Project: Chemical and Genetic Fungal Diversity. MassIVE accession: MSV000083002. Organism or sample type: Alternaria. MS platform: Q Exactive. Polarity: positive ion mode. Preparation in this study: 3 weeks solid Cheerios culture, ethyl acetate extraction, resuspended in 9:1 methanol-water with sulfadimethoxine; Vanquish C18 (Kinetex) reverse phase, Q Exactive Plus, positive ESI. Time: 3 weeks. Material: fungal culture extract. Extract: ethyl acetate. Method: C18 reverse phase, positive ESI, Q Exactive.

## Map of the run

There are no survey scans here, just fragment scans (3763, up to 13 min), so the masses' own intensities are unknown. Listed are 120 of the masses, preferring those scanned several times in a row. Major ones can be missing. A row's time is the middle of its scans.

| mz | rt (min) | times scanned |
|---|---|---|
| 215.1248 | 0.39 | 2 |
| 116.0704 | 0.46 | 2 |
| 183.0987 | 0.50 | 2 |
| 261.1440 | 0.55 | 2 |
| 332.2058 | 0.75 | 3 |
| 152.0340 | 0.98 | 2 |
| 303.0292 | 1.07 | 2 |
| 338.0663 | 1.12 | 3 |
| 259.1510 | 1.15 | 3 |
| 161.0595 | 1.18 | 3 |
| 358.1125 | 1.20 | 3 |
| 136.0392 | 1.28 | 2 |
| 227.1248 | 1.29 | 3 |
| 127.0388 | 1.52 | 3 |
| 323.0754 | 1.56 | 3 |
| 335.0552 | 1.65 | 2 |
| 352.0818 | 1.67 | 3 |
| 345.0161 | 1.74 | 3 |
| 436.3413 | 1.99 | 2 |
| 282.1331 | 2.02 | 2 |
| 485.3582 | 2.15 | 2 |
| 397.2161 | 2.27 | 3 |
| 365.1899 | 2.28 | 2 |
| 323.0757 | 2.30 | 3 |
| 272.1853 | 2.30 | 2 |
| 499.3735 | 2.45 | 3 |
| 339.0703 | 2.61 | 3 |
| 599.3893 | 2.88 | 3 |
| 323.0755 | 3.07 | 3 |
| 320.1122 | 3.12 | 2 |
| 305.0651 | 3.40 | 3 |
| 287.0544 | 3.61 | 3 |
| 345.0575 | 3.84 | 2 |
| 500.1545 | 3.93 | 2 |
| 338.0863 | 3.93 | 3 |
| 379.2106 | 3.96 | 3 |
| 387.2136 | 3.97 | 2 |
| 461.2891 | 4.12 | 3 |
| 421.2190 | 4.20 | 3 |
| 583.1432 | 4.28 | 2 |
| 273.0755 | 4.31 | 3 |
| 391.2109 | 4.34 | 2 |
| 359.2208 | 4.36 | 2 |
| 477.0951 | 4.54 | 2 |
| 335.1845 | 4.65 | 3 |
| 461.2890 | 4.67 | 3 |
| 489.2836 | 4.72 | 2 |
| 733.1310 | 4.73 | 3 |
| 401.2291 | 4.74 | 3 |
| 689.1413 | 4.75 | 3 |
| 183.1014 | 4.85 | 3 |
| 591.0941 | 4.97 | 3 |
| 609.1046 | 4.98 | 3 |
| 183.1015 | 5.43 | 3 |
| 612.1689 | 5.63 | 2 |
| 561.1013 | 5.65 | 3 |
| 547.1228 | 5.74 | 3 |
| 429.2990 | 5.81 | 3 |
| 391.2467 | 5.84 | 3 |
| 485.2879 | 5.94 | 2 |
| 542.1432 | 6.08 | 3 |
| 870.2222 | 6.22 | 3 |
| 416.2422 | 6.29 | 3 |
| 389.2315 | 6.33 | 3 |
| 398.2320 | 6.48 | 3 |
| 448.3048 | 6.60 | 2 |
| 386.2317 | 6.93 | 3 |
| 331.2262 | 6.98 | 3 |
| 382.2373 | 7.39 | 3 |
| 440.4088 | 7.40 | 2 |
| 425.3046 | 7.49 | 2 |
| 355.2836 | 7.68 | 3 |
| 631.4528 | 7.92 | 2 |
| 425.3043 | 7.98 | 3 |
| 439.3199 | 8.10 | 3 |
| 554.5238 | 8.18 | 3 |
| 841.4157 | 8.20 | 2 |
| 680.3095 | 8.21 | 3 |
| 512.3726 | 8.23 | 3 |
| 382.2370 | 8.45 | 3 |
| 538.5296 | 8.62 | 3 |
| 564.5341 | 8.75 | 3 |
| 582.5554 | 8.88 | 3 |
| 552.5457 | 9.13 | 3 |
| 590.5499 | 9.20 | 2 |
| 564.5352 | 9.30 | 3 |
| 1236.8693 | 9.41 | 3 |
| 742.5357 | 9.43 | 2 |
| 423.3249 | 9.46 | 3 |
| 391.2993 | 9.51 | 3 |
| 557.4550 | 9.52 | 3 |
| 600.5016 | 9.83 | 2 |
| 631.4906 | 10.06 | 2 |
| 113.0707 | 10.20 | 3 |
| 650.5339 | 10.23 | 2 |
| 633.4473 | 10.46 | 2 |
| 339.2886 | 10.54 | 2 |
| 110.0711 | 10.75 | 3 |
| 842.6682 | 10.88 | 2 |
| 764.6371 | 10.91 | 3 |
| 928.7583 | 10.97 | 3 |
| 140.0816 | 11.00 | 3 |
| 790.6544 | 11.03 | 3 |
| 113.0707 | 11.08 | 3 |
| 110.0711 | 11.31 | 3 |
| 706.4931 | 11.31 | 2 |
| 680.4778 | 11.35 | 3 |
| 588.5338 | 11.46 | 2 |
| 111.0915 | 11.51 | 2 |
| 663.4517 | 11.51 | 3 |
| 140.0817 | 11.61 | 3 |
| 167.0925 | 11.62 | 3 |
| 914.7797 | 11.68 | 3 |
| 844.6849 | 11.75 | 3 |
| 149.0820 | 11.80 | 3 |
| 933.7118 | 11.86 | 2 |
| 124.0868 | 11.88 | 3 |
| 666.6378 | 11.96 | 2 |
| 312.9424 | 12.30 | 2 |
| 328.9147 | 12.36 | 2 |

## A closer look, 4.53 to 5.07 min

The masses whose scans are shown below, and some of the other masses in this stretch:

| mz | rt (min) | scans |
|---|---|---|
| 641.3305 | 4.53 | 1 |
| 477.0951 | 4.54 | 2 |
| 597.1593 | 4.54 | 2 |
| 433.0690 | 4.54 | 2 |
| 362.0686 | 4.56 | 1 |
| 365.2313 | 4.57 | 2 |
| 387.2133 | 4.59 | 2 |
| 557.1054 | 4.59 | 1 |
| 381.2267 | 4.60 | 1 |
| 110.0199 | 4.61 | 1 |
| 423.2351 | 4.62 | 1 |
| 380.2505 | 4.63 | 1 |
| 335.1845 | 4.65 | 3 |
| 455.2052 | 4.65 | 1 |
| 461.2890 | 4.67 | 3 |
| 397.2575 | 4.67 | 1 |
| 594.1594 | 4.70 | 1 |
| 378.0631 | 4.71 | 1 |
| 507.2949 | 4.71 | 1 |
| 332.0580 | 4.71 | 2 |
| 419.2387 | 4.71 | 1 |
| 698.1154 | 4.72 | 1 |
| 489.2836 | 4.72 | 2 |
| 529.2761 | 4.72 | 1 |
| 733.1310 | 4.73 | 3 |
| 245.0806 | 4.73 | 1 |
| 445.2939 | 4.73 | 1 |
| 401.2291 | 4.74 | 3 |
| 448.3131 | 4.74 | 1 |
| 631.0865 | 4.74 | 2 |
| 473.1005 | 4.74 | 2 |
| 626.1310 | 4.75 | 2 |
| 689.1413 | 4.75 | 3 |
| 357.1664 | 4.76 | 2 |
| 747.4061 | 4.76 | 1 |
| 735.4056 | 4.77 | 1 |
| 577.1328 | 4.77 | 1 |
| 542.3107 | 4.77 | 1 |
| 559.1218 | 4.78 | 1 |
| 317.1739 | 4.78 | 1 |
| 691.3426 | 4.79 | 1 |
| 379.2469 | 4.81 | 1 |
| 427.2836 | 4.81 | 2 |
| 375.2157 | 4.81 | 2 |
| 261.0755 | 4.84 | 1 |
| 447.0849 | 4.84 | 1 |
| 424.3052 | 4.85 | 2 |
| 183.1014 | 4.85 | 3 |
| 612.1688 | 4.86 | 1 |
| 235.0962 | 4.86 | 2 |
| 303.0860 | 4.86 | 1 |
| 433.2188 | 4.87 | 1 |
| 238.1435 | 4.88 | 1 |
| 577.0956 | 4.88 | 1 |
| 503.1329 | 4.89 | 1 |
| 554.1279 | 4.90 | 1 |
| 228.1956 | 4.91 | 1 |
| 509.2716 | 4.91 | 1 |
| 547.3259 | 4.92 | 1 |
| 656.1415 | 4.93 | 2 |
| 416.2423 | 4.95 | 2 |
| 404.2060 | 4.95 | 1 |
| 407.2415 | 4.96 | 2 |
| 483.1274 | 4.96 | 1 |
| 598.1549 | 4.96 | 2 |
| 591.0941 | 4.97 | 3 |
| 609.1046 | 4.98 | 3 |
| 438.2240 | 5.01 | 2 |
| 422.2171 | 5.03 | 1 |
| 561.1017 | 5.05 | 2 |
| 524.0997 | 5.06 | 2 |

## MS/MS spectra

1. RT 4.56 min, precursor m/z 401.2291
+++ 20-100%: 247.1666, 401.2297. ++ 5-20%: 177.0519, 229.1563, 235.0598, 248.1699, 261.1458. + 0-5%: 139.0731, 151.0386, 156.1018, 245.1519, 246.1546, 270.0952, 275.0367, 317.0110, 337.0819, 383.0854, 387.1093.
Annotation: Ion C22H34NaO5+, likely [M+Na]+ of C22H34O5; structure open. Estimated probability 0.89. Likely class: Prenol lipids.
Peak assignments:
- 139.0731 = C6H12NaO2+
- 151.0386 = C8H7O3+
- 177.0519 = C8H10NaO3+
- 229.1563 = C14H22NaO+ (loss of C8H12O4)
- 247.1666 = C14H24NaO2+ (loss of C8H10O3)
- 261.1458 = C14H22NaO3+ (loss of C8H12O2)
- 401.2297 = C22H34NaO5+ precursor

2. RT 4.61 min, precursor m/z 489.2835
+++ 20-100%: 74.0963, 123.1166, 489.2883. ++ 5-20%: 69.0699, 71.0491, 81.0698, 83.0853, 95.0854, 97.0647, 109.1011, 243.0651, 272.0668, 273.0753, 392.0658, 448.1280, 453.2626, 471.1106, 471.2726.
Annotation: Tentative composition C28H41O7+.

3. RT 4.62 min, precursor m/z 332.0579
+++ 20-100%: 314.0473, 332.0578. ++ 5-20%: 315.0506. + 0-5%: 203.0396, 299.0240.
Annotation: Tentative composition C16H14NO5S+. Estimated probability 0.51.
Possible structures for C16H13NO5S [M+H]+ (probability):
- Altenusinoide B, COc1cc(O)c(C(=O)O)c(-c2cc(O)c3ncsc3c2C)c1 17%
- Altenusinoide A, COc1cc(O)c(C(=O)O)c(-c2c(C)cc(O)c3ncsc23)c1 10%
- not listed 73%
Peak assignments:
- 314.0473 = C16H12NO4S+ (loss of H2O)
- 332.0578 = C16H14NO5S+ precursor

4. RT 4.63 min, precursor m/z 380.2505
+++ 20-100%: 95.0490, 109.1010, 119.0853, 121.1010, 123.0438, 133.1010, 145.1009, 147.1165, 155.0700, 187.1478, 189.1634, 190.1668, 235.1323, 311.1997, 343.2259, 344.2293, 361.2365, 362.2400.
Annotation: Ion C22H35O5+, likely [M+H]+ of C22H34O5; structure open. What was isolated is the M+1 isotope of that ion. Estimated probability 0.92.

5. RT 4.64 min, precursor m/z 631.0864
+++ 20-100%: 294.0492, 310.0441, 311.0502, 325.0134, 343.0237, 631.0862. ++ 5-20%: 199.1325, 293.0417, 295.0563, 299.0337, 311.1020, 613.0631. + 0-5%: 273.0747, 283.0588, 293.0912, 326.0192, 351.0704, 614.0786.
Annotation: Ion C30H24NaO12S+, likely [M+Na]+ of C30H24O12S; structure open. This scan alone may not settle the call. Estimated probability 0.70.

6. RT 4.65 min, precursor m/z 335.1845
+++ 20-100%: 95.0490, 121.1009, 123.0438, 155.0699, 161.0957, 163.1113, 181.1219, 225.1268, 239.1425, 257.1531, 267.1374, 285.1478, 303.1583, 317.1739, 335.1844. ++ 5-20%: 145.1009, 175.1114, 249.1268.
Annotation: Ion formula C19H27O5+; adduct and structure open. Estimated probability 1.00.
Peak assignments:
- 95.0490 = C6H7O+
- 121.1009 = C9H13+
- 123.0438 = C7H7O2+
- 145.1009 = C11H13+ (loss of C8H14O5)
- 155.0699 = C8H11O3+ (loss of C11H16O2)
- 161.0957 = C11H13O+ (loss of C8H14O4)
- 163.1113 = C11H15O+ (loss of C8H12O4)
- 175.1114 = C12H15O+ (loss of C7H12O4)
- 181.1219 = C11H17O2+ (loss of C8H10O3)
- 225.1268 = C16H17O+
- 239.1425 = C17H19O+
- 249.1268 = C18H17O+
- 257.1531 = C17H21O2+ (loss of C2H6O3)
- 267.1374 = C18H19O2+
- 285.1478 = C18H21O3+
- 303.1583 = C18H23O4+ (loss of CH4O)
- 317.1739 = C19H25O4+ (loss of H2O)
- 335.1844 = C19H27O5+ precursor

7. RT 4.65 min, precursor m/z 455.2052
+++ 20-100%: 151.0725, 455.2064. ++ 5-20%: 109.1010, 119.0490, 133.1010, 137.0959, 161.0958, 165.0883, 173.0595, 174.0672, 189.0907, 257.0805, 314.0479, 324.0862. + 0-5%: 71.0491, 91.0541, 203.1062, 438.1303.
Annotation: Ion C26H31O7+, likely [M+H]+ of C26H30O7; structure open. This scan alone may not settle the call. Estimated probability 0.76.
Peak assignments:
- 71.0491 = C4H7O+
- 91.0541 = C7H7+
- 109.1010 = C8H13+
- 119.0490 = C8H7O+
- 133.1010 = C10H13+
- 137.0959 = C9H13O+
- 161.0958 = C11H13O+
- 173.0595 = C11H9O2+
- 174.0672 = C11H10O2+•
- 189.0907 = C12H13O2+
- 203.1062 = C13H15O2+
- 257.0805 = C15H13O4+ (loss of C11H18O3)
- 455.2064 = C26H31O7+ precursor

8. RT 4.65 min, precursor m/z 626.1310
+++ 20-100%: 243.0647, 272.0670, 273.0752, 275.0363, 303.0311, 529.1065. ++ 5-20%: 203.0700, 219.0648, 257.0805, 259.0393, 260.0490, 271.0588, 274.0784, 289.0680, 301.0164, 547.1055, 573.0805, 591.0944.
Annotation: Comes out with scan 5, and the two masses fit one molecule, C30H24O12S, as [M+Na]+ there and [M+NH4]+ here. So this ion is probably C30H28NO12S+.
Peak assignments:
- 203.0700 = C12H11O3+
- 219.0648 = C12H11O4+
- 243.0647 = C14H11O4+
- 257.0805 = C15H13O4+
- 271.0588 = C15H11O5+
- 272.0670 = C15H12O5+•
- 273.0752 = C15H13O5+
- 289.0680 = C19H13OS+
- 301.0164 = C15H9O5S+
- 547.1055 = C29H23O9S+ (loss of CH5NO3)
- 591.0944 = C30H23O11S+ (loss of H2O + NH3)

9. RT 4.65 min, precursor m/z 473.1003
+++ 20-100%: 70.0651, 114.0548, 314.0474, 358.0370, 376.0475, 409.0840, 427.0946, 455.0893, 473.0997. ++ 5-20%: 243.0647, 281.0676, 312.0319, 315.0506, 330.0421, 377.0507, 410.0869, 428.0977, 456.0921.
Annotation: Ion C22H21N2O8S+, likely [M+H]+ of C22H20N2O8S; structure open. Estimated probability 0.80.
Peak assignments:
- 70.0651 = C4H8N+
- 114.0548 = C5H8NO2+
- 312.0319 = C16H10NO4S+ (loss of C6H11NO4)
- 314.0474 = C16H12NO4S+ (loss of C6H9NO4)
- 330.0421 = C16H12NO5S+ (loss of C6H9NO3)
- 358.0370 = C17H12NO6S+ (loss of C5H9NO2)
- 376.0475 = C17H14NO7S+ (loss of C5H7NO)
- 409.0840 = C21H17N2O5S+ (loss of CH2O2 + H2O)
- 427.0946 = C21H19N2O6S+ (loss of CH2O2)
- 455.0893 = C22H19N2O7S+ (loss of H2O)
- 473.0997 = C22H21N2O8S+ precursor

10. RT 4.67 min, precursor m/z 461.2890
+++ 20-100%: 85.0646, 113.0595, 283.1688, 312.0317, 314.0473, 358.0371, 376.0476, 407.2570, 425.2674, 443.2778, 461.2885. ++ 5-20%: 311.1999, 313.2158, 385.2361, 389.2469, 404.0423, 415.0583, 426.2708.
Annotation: Ion C27H41O6+, likely [M+H]+ of C27H40O6; structure open. Estimated probability 0.76.
Peak assignments:
- 85.0646 = C5H9O+
- 113.0595 = C6H9O2+
- 283.1688 = C19H23O2+ (loss of C8H18O4)
- 311.1999 = C21H27O2+ (loss of C6H14O4)
- 313.2158 = C21H29O2+ (loss of C6H12O4)
- 385.2361 = C24H33O4+ (loss of C3H8O2)
- 389.2469 = C27H33O2+
- 407.2570 = C27H35O3+ (loss of 3 H2O)
- 425.2674 = C27H37O4+ (loss of 2 H2O)
- 443.2778 = C27H39O5+ (loss of H2O)
- 461.2885 = C27H41O6+ precursor

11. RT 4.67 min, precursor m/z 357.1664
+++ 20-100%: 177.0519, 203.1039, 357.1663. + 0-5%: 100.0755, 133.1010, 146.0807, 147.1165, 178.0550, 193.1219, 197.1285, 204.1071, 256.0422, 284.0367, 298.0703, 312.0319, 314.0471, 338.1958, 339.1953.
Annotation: Ion C19H26NaO5+, likely [M+Na]+ of C19H26O5; structure open. Estimated probability 0.90.
Peak assignments:
- 133.1010 = C10H13+
- 147.1165 = C11H15+
- 177.0519 = C8H10NaO3+ (loss of C11H16O2)
- 193.1219 = C12H17O2+ (loss of C7H9NaO3)
- 203.1039 = C11H16NaO2+ (loss of C8H10O3)
- 357.1663 = C19H26NaO5+ precursor

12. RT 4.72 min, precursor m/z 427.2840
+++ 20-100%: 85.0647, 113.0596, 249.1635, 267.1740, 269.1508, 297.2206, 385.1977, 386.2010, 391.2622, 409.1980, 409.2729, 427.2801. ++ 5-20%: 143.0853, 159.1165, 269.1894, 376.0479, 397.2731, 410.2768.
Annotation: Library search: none. Candidate ion formulas, none certain: C27H39O4+, score 0.88. If C27H39O4+: assigned ions: 409.2729 C27H37O3+, 397.2731 C26H37O3+, 391.2622 C27H35O2+, 297.2206 C21H29O+, 269.1894 C19H25O+, 267.1740 C19H23O+, 249.1635 C19H21+, 159.1165 C12H15+, 143.0853 C11H11+, 113.0596 C6H9O2+, 85.0647 C5H9O+. Precursor loses H2O to 409.2729, CH2O to 397.2731, 2 H2O to 391.2622.

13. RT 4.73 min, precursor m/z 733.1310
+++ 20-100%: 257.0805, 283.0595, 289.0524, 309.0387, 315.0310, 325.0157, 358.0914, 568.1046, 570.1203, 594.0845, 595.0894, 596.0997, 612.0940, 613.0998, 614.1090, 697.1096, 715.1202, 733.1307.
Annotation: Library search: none. No confident formula. Precursor loses H2O to 715.1202, 2 H2O to 697.1096.

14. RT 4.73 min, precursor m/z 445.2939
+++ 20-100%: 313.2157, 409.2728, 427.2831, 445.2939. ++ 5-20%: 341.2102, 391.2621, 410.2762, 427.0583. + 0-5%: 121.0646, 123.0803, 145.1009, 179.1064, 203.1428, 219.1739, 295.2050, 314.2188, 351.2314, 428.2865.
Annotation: Ion C27H41O5+, likely [M+H]+ of C27H40O5; structure open. Estimated probability 0.93.
Peak assignments:
- 123.0803 = C8H11O+
- 219.1739 = C15H23O+
- 295.2050 = C21H27O+ (loss of C6H14O4)
- 313.2157 = C21H29O2+ (loss of C6H12O3)
- 341.2102 = C22H29O3+ (loss of C5H12O2)
- 391.2621 = C27H35O2+ (loss of 3 H2O)
- 409.2728 = C27H37O3+ (loss of 2 H2O)
- 427.2831 = C27H39O4+ (loss of H2O)
- 445.2939 = C27H41O5+ precursor

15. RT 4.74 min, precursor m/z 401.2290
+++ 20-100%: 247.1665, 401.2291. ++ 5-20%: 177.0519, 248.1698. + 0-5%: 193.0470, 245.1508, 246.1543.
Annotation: Ion C22H34NaO5+, likely [M+Na]+ of C22H34O5; structure open. Estimated probability 1.00. Likely class: Prenol lipids.
Possible structures for C22H34O5 [M+Na]+ (probability):
- Tricycloalternarene 7b, COC1CCC2=C(CC3C(C(C)CCC(O)C(C)(C)O)=CCC3(C)O2)C1=O 9%
- Tricycloalternarene 7a, COC1CCC(=O)C2=C1OC1(C)CC=C(C(C)CCC(O)C(C)(C)O)C1C2 7%
- not listed 84%
Peak assignments:
- 177.0519 = C8H10NaO3+
- 247.1665 = C14H24NaO2+ (loss of C8H10O3)
- 401.2291 = C22H34NaO5+ precursor

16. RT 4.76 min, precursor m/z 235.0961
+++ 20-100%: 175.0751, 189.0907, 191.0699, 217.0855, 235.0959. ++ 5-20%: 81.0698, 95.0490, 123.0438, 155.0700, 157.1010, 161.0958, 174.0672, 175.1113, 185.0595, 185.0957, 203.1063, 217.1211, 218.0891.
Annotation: Ion C13H15O4+, likely [M+H]+ of C13H14O4; structure open. Estimated probability 0.82.
Peak assignments:
- 81.0698 = C6H9+ (loss of C7H6O4)
- 95.0490 = C6H7O+ (loss of C7H8O3)
- 123.0438 = C7H7O2+ (loss of C6H8O2)
- 155.0700 = C8H11O3+ (loss of C5H4O)
- 157.1010 = C12H13+ (loss of CH2O4)
- 161.0958 = C11H13O+ (loss of C2H2O3)
- 174.0672 = C11H10O2+•
- 175.0751 = C11H11O2+ (loss of C2H4O2)
- 185.0595 = C12H9O2+
- 189.0907 = C12H13O2+ (loss of CH2O2)
- 191.0699 = C11H11O3+ (loss of C2H4O)
- 217.0855 = C13H13O3+ (loss of H2O)
- 235.0959 = C13H15O4+ precursor

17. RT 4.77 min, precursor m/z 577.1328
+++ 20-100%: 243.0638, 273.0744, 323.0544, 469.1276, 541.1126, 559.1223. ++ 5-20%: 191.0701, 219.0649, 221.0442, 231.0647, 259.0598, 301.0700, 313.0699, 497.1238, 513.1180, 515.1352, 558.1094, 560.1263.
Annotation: Ion C30H25O12+, likely [M+H]+ of C30H24O12; structure open. Estimated probability 0.94.
Peak assignments:
- 191.0701 = C11H11O3+
- 219.0649 = C12H11O4+
- 221.0442 = C11H9O5+
- 231.0647 = C13H11O4+
- 259.0598 = C14H11O5+
- 273.0744 = C15H13O5+
- 301.0700 = C16H13O6+
- 313.0699 = C17H13O6+
- 323.0544 = C18H11O6+
- 469.1276 = C28H21O7+ (loss of C2H4O5)
- 497.1238 = C29H21O8+ (loss of CH4O4)
- 513.1180 = C29H21O9+ (loss of CH2O2 + H2O)
- 541.1126 = C30H21O10+ (loss of 2 H2O)
- 559.1223 = C30H23O11+ (loss of H2O)

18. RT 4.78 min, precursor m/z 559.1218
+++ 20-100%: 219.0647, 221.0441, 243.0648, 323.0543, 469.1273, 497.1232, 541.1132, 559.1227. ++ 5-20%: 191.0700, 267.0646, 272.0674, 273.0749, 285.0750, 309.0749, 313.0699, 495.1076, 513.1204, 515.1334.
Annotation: Elutes with scan 17, and together they fit one molecule, C30H24O12, as [M+H]+ there and [M+H-H2O]+ here. The ion is then C30H23O11+.
Peak assignments:
- 191.0700 = C11H11O3+
- 219.0647 = C12H11O4+
- 221.0441 = C11H9O5+
- 243.0648 = C14H11O4+
- 267.0646 = C16H11O4+
- 272.0674 = C15H12O5+•
- 273.0749 = C15H13O5+
- 285.0750 = C16H13O5+
- 309.0749 = C18H13O5+
- 313.0699 = C17H13O6+
- 323.0543 = C18H11O6+
- 469.1273 = C28H21O7+ (loss of C2H2O4)
- 495.1076 = C29H19O8+ (loss of CH2O2 + H2O)
- 497.1232 = C29H21O8+ (loss of CH2O3)
- 515.1334 = C29H23O9+ (loss of CO2)
- 541.1132 = C30H21O10+ (loss of H2O)
- 559.1227 = C30H23O11+ precursor

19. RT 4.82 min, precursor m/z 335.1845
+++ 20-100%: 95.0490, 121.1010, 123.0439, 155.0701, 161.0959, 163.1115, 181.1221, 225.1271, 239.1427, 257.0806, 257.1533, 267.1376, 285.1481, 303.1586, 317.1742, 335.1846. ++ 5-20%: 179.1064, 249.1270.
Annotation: Ion formula C19H27O5+; adduct and structure open. Estimated probability 1.00.
Peak assignments:
- 95.0490 = C6H7O+
- 121.1010 = C9H13+
- 123.0439 = C7H7O2+
- 155.0701 = C8H11O3+ (loss of C11H16O2)
- 161.0959 = C11H13O+ (loss of C8H14O4)
- 163.1115 = C11H15O+ (loss of C8H12O4)
- 179.1064 = C11H15O2+ (loss of C8H12O3)
- 181.1221 = C11H17O2+ (loss of C8H10O3)
- 225.1271 = C16H17O+
- 239.1427 = C17H19O+
- 249.1270 = C18H17O+
- 257.1533 = C17H21O2+ (loss of C2H6O3)
- 267.1376 = C18H19O2+
- 285.1481 = C18H21O3+
- 303.1586 = C18H23O4+ (loss of CH4O)
- 317.1742 = C19H25O4+ (loss of H2O)
- 335.1846 = C19H27O5+ precursor

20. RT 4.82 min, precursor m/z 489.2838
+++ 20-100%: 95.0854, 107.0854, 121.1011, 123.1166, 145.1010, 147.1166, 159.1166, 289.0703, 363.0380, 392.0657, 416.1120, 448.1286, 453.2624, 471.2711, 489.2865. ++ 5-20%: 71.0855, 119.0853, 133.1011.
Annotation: Ion formula C28H41O7+; adduct and structure open. This scan alone may not settle the call. Estimated probability 0.97.
Peak assignments:
- 71.0855 = C5H11+
- 95.0854 = C7H11+
- 107.0854 = C8H11+
- 119.0853 = C9H11+
- 121.1011 = C9H13+
- 123.1166 = C9H15+
- 133.1011 = C10H13+
- 145.1010 = C11H13+
- 147.1166 = C11H15+
- 159.1166 = C12H15+
- 289.0703 = C15H13O6+
- 453.2624 = C28H37O5+ (loss of 2 H2O)
- 489.2865 = C28H41O7+ precursor

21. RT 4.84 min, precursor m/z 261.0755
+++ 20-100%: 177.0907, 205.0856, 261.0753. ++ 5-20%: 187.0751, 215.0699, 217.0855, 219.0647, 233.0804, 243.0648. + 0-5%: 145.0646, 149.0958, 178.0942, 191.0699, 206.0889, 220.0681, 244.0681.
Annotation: Ion formula C14H13O5+; adduct and structure open. Estimated probability 0.99.
Peak assignments:
- 177.0907 = C11H13O2+ (loss of C3O3)
- 187.0751 = C12H11O2+ (loss of C2H2O3)
- 191.0699 = C11H11O3+ (loss of C3H2O2)
- 205.0856 = C12H13O3+ (loss of C2O2)
- 215.0699 = C13H11O3+ (loss of CH2O2)
- 217.0855 = C13H13O3+ (loss of CO2)
- 219.0647 = C12H11O4+ (loss of C2H2O)
- 233.0804 = C13H13O4+ (loss of CO)
- 243.0648 = C14H11O4+ (loss of H2O)
- 261.0753 = C14H13O5+ precursor

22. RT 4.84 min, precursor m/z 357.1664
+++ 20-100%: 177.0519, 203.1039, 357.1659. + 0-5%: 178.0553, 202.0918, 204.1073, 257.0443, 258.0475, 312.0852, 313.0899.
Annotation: Ion C19H26NaO5+, likely [M+Na]+ of C19H26O5; structure open. Estimated probability 0.92.
Peak assignments:
- 177.0519 = C8H10NaO3+ (loss of C11H16O2)
- 203.1039 = C11H16NaO2+ (loss of C8H10O3)
- 357.1659 = C19H26NaO5+ precursor

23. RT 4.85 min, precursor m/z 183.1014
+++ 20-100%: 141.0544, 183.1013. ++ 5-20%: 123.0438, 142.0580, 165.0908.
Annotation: Level 3: related to the [M+H]+ ion of 2-Methyl-5-(prop-1-en-2-yl)cyclohex-3-enone, C=C(C)C1C=CC(C)C(=O)C1, with +O2 (+31.9898 Da). Likely C10H14O3, observed as [M+H]+. Reads as two more oxygens. The link is tentative.
Peak assignments:
- 123.0438 = C7H7O2+ (loss of C3H8O)
- 141.0544 = C7H9O3+ (loss of C3H6)
- 165.0908 = C10H13O2+ (loss of H2O)
- 183.1013 = C10H15O3+ precursor

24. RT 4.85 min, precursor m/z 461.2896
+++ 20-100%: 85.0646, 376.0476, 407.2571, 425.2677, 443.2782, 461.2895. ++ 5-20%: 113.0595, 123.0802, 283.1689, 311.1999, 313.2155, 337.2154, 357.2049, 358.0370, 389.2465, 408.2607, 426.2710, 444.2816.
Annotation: Ion formula C27H41O6+; adduct and structure open. Estimated probability 0.96.
Peak assignments:
- 85.0646 = C5H9O+
- 113.0595 = C6H9O2+
- 123.0802 = C8H11O+
- 283.1689 = C19H23O2+ (loss of C8H18O4)
- 311.1999 = C21H27O2+ (loss of C6H14O4)
- 313.2155 = C21H29O2+ (loss of C6H12O4)
- 357.2049 = C22H29O4+ (loss of C5H12O2)
- 389.2465 = C27H33O2+
- 407.2571 = C27H35O3+ (loss of 3 H2O)
- 425.2677 = C27H37O4+ (loss of 2 H2O)
- 443.2782 = C27H39O5+ (loss of H2O)
- 461.2895 = C27H41O6+ precursor

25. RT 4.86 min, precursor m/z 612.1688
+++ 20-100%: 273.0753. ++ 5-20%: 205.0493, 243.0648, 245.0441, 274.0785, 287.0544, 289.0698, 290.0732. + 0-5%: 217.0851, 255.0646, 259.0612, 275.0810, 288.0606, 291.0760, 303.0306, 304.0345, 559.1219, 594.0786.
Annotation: Ion C30H30NO13+, likely [M+NH4]+ of C30H26O13; structure open. Estimated probability 0.80.
Peak assignments:
- 205.0493 = C11H9O4+
- 243.0648 = C14H11O4+
- 245.0441 = C13H9O5+
- 273.0753 = C15H13O5+
- 287.0544 = C15H11O6+
- 289.0698 = C15H13O6+
- 559.1219 = C30H23O11+ (loss of 2 H2O + NH3)

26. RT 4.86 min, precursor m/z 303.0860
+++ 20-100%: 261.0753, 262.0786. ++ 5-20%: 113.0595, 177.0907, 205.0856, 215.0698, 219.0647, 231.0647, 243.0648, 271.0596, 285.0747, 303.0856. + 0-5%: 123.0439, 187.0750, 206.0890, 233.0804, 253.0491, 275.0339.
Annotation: Ion formula C16H15O6+; adduct and structure open. Estimated probability 1.00.
Peak assignments:
- 113.0595 = C6H9O2+ (loss of C10H6O4)
- 205.0856 = C12H13O3+ (loss of C4H2O3)
- 215.0698 = C13H11O3+ (loss of C3H4O3)
- 219.0647 = C12H11O4+ (loss of C4H4O2)
- 231.0647 = C13H11O4+ (loss of C3H4O2)
- 243.0648 = C14H11O4+ (loss of C2H4O2)
- 261.0753 = C14H13O5+ (loss of C2H2O)
- 271.0596 = C15H11O5+ (loss of CH4O)
- 285.0747 = C16H13O5+ (loss of H2O)
- 303.0856 = C16H15O6+ precursor

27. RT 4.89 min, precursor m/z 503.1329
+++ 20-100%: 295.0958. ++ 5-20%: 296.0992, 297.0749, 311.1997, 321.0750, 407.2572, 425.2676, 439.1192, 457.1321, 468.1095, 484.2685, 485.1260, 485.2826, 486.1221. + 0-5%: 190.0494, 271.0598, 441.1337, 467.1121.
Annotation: Ion C28H23O9+, likely [M+H]+ of C28H22O9; structure open. Estimated probability 0.78.
Peak assignments:
- 271.0598 = C15H11O5+
- 295.0958 = C18H15O4+
- 297.0749 = C17H13O5+
- 321.0750 = C19H13O5+ (loss of C9H10O4)
- 441.1337 = C27H21O6+ (loss of CH2O3)
- 467.1121 = C28H19O7+ (loss of 2 H2O)

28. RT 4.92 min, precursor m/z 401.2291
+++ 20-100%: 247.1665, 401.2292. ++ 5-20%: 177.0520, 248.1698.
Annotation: Ion C22H34NaO5+, likely [M+Na]+ of C22H34O5; structure open. Estimated probability 1.00. Likely class: Prenol lipids.
Possible structures for C22H34O5 [M+Na]+ (probability):
- Tricycloalternarene 7b, COC1CCC2=C(CC3C(C(C)CCC(O)C(C)(C)O)=CCC3(C)O2)C1=O 9%
- Tricycloalternarene 7a, COC1CCC(=O)C2=C1OC1(C)CC=C(C(C)CCC(O)C(C)(C)O)C1C2 7%
- not listed 84%
Peak assignments:
- 177.0520 = C8H10NaO3+
- 247.1665 = C14H24NaO2+ (loss of C8H10O3)
- 401.2292 = C22H34NaO5+ precursor

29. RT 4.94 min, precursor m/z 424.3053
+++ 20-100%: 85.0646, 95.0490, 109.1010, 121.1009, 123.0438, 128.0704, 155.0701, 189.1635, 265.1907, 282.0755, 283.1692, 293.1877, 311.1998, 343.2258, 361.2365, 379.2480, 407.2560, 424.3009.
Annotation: Tentative composition C24H42NO5+. Estimated probability 0.81.
Peak assignments:
- 85.0646 = C5H9O+
- 95.0490 = C6H7O+
- 109.1010 = C8H13+
- 121.1009 = C9H13+
- 123.0438 = C7H7O2+
- 155.0701 = C8H11O3+
- 189.1635 = C14H21+
- 311.1998 = C21H27O2+
- 343.2258 = C22H31O3+
- 361.2365 = C22H33O4+
- 379.2480 = C22H35O5+ (loss of C2H7N)
- 424.3009 = C24H42NO5+ precursor

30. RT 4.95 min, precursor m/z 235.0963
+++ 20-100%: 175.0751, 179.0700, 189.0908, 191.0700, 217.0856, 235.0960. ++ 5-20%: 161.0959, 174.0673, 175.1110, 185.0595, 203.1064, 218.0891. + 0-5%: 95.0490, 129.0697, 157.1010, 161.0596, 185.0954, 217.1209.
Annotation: Ion C13H15O4+, likely [M+H]+ of C13H14O4; structure open. Estimated probability 0.83.
Peak assignments:
- 161.0959 = C11H13O+ (loss of C2H2O3)
- 175.0751 = C11H11O2+ (loss of C2H4O2)
- 179.0700 = C10H11O3+ (loss of C3H4O)
- 185.0595 = C12H9O2+
- 189.0908 = C12H13O2+ (loss of CH2O2)
- 191.0700 = C11H11O3+ (loss of C2H4O)
- 217.0856 = C13H13O3+ (loss of H2O)
- 235.0960 = C13H15O4+ precursor

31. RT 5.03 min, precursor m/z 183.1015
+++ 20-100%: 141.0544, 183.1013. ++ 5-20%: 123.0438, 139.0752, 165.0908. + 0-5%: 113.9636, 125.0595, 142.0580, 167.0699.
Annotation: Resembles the [M+H]+ spectrum of 2-Methyl-5-(prop-1-en-2-yl)cyclohex-3-enone (C=C(C)C1C=CC(C)C(=O)C1, m/z 151.1117); the precursor differs by +O2. That gives C10H14O3 ([M+H]+). Likely change: two more oxygens. The link is tentative.
Peak assignments:
- 123.0438 = C7H7O2+ (loss of C3H8O)
- 125.0595 = C7H9O2+ (loss of C3H6O)
- 139.0752 = C8H11O2+ (loss of C2H4O)
- 141.0544 = C7H9O3+ (loss of C3H6)
- 165.0908 = C10H13O2+ (loss of H2O)
- 183.1013 = C10H15O3+ precursor

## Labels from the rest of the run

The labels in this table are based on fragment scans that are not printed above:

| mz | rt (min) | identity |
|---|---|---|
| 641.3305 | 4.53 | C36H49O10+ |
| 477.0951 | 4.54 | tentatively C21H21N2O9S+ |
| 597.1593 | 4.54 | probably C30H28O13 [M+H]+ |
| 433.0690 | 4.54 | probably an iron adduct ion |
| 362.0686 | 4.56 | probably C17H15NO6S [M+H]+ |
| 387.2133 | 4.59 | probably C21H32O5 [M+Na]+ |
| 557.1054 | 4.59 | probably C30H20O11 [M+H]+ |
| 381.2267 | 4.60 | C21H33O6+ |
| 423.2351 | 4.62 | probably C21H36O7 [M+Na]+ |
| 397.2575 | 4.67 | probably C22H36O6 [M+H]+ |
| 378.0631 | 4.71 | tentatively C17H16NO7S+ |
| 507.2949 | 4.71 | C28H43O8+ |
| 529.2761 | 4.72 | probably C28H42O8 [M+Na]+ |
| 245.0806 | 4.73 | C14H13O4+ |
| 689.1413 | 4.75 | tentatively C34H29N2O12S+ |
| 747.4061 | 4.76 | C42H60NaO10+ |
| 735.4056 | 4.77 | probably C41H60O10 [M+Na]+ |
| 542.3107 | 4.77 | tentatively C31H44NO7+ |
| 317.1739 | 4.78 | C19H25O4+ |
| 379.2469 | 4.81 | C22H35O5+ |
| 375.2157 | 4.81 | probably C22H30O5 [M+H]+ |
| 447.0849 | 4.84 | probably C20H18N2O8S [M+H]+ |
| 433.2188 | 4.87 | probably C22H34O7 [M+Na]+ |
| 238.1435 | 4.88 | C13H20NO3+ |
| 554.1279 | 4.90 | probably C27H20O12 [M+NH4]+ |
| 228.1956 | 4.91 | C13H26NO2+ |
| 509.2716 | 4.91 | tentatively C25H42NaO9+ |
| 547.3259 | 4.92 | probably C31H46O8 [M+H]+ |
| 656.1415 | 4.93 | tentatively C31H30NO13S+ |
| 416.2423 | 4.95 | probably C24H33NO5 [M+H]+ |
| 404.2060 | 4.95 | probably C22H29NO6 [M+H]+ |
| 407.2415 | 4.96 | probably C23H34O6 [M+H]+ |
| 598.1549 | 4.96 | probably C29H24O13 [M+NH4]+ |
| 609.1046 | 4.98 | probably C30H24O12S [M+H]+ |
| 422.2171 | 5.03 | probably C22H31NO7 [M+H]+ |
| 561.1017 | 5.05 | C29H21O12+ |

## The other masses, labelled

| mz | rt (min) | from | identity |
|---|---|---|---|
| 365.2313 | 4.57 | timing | probably [M+H]+ of the molecule that gives 387.2133 (C21H32O5) |
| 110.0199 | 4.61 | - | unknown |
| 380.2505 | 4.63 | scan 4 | perhaps an isotope peak of C22H35O5+ |
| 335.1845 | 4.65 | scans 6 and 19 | C19H27O5+ |
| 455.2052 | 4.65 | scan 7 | probably C26H30O7 [M+H]+ |
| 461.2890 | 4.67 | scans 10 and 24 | probably C27H40O6 [M+H]+ |
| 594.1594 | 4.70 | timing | probably [M+NH4]+ of the molecule that gives 577.1328 (C30H24O12) |
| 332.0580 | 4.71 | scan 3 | tentatively C16H14NO5S+ |
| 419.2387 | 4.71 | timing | probably [M+Na]+ of the molecule that gives 397.2575 (C22H36O6) |
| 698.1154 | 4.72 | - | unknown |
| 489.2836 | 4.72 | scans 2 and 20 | tentatively C28H41O7+ |
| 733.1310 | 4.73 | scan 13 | unknown |
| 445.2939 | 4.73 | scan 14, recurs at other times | probably C27H40O5 [M+H]+ (perhaps background, or a peak's tail) |
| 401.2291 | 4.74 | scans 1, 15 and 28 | probably C22H34O5 [M+Na]+ |
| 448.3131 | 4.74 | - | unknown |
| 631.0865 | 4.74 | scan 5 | probably C30H24O12S [M+Na]+ |
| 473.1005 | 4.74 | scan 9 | probably C22H20N2O8S [M+H]+ |
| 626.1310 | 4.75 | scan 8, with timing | probably [M+NH4]+ of the molecule that gives 631.0865 (C30H24O12S) |
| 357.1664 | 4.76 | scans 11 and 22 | probably C19H26O5 [M+Na]+ |
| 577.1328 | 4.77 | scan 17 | probably C30H24O12 [M+H]+ |
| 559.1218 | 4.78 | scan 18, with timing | probably [M+H-H2O]+ of the molecule that gives 577.1328 (C30H24O12) |
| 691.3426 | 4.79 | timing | probably [2M+Na]+ of the molecule that gives 357.1664 (C19H26O5) |
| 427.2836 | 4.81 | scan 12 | unknown |
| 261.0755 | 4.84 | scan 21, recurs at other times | C14H13O5+ (perhaps background, or a peak's tail) |
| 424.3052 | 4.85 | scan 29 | tentatively C24H42NO5+ |
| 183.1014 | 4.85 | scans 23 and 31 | probably C10H14O3 [M+H]+ |
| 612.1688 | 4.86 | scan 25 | probably C30H26O13 [M+NH4]+ |
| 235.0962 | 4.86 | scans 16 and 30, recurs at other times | probably C13H14O4 [M+H]+ (perhaps background, or a peak's tail) |
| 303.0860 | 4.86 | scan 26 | C16H15O6+ |
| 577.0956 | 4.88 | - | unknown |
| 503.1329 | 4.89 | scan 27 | probably C28H22O9 [M+H]+ |
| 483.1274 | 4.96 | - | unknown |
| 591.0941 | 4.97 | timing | probably [M+H-H2O]+ of the molecule that gives 609.1046 (C30H24O12S) |
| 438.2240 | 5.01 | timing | probably [M+Na]+ of the molecule that gives 416.2423 (C24H33NO5) |
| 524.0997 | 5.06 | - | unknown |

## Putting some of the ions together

- At 4.59 min, 2 masses probably come from one molecule, C21H32O5: 387.2133 [M+Na]+ and 365.2313 [M+H]+.
- At 4.67 min, 2 masses probably come from one molecule, C22H36O6: 397.2575 [M+H]+ and 419.2387 [M+Na]+.
- At 4.74 min, 2 masses probably come from one molecule, C30H24O12S: 631.0865 [M+Na]+ and 626.1310 [M+NH4]+.
- At 4.76 min, 2 masses probably come from one molecule, C19H26O5: 357.1664 [M+Na]+ and 691.3426 [2M+Na]+.
- At 4.77 min, 3 masses probably come from one molecule, C30H24O12: 577.1328 [M+H]+, 594.1594 [M+NH4]+ and 559.1218 [M+H-H2O]+.
- At 4.95 min, 2 masses probably come from one molecule, C24H33NO5: 416.2423 [M+H]+ and 438.2240 [M+Na]+.
- At 4.98 min, 2 masses probably come from one molecule, C30H24O12S: 609.1046 [M+H]+ and 591.0941 [M+H-H2O]+.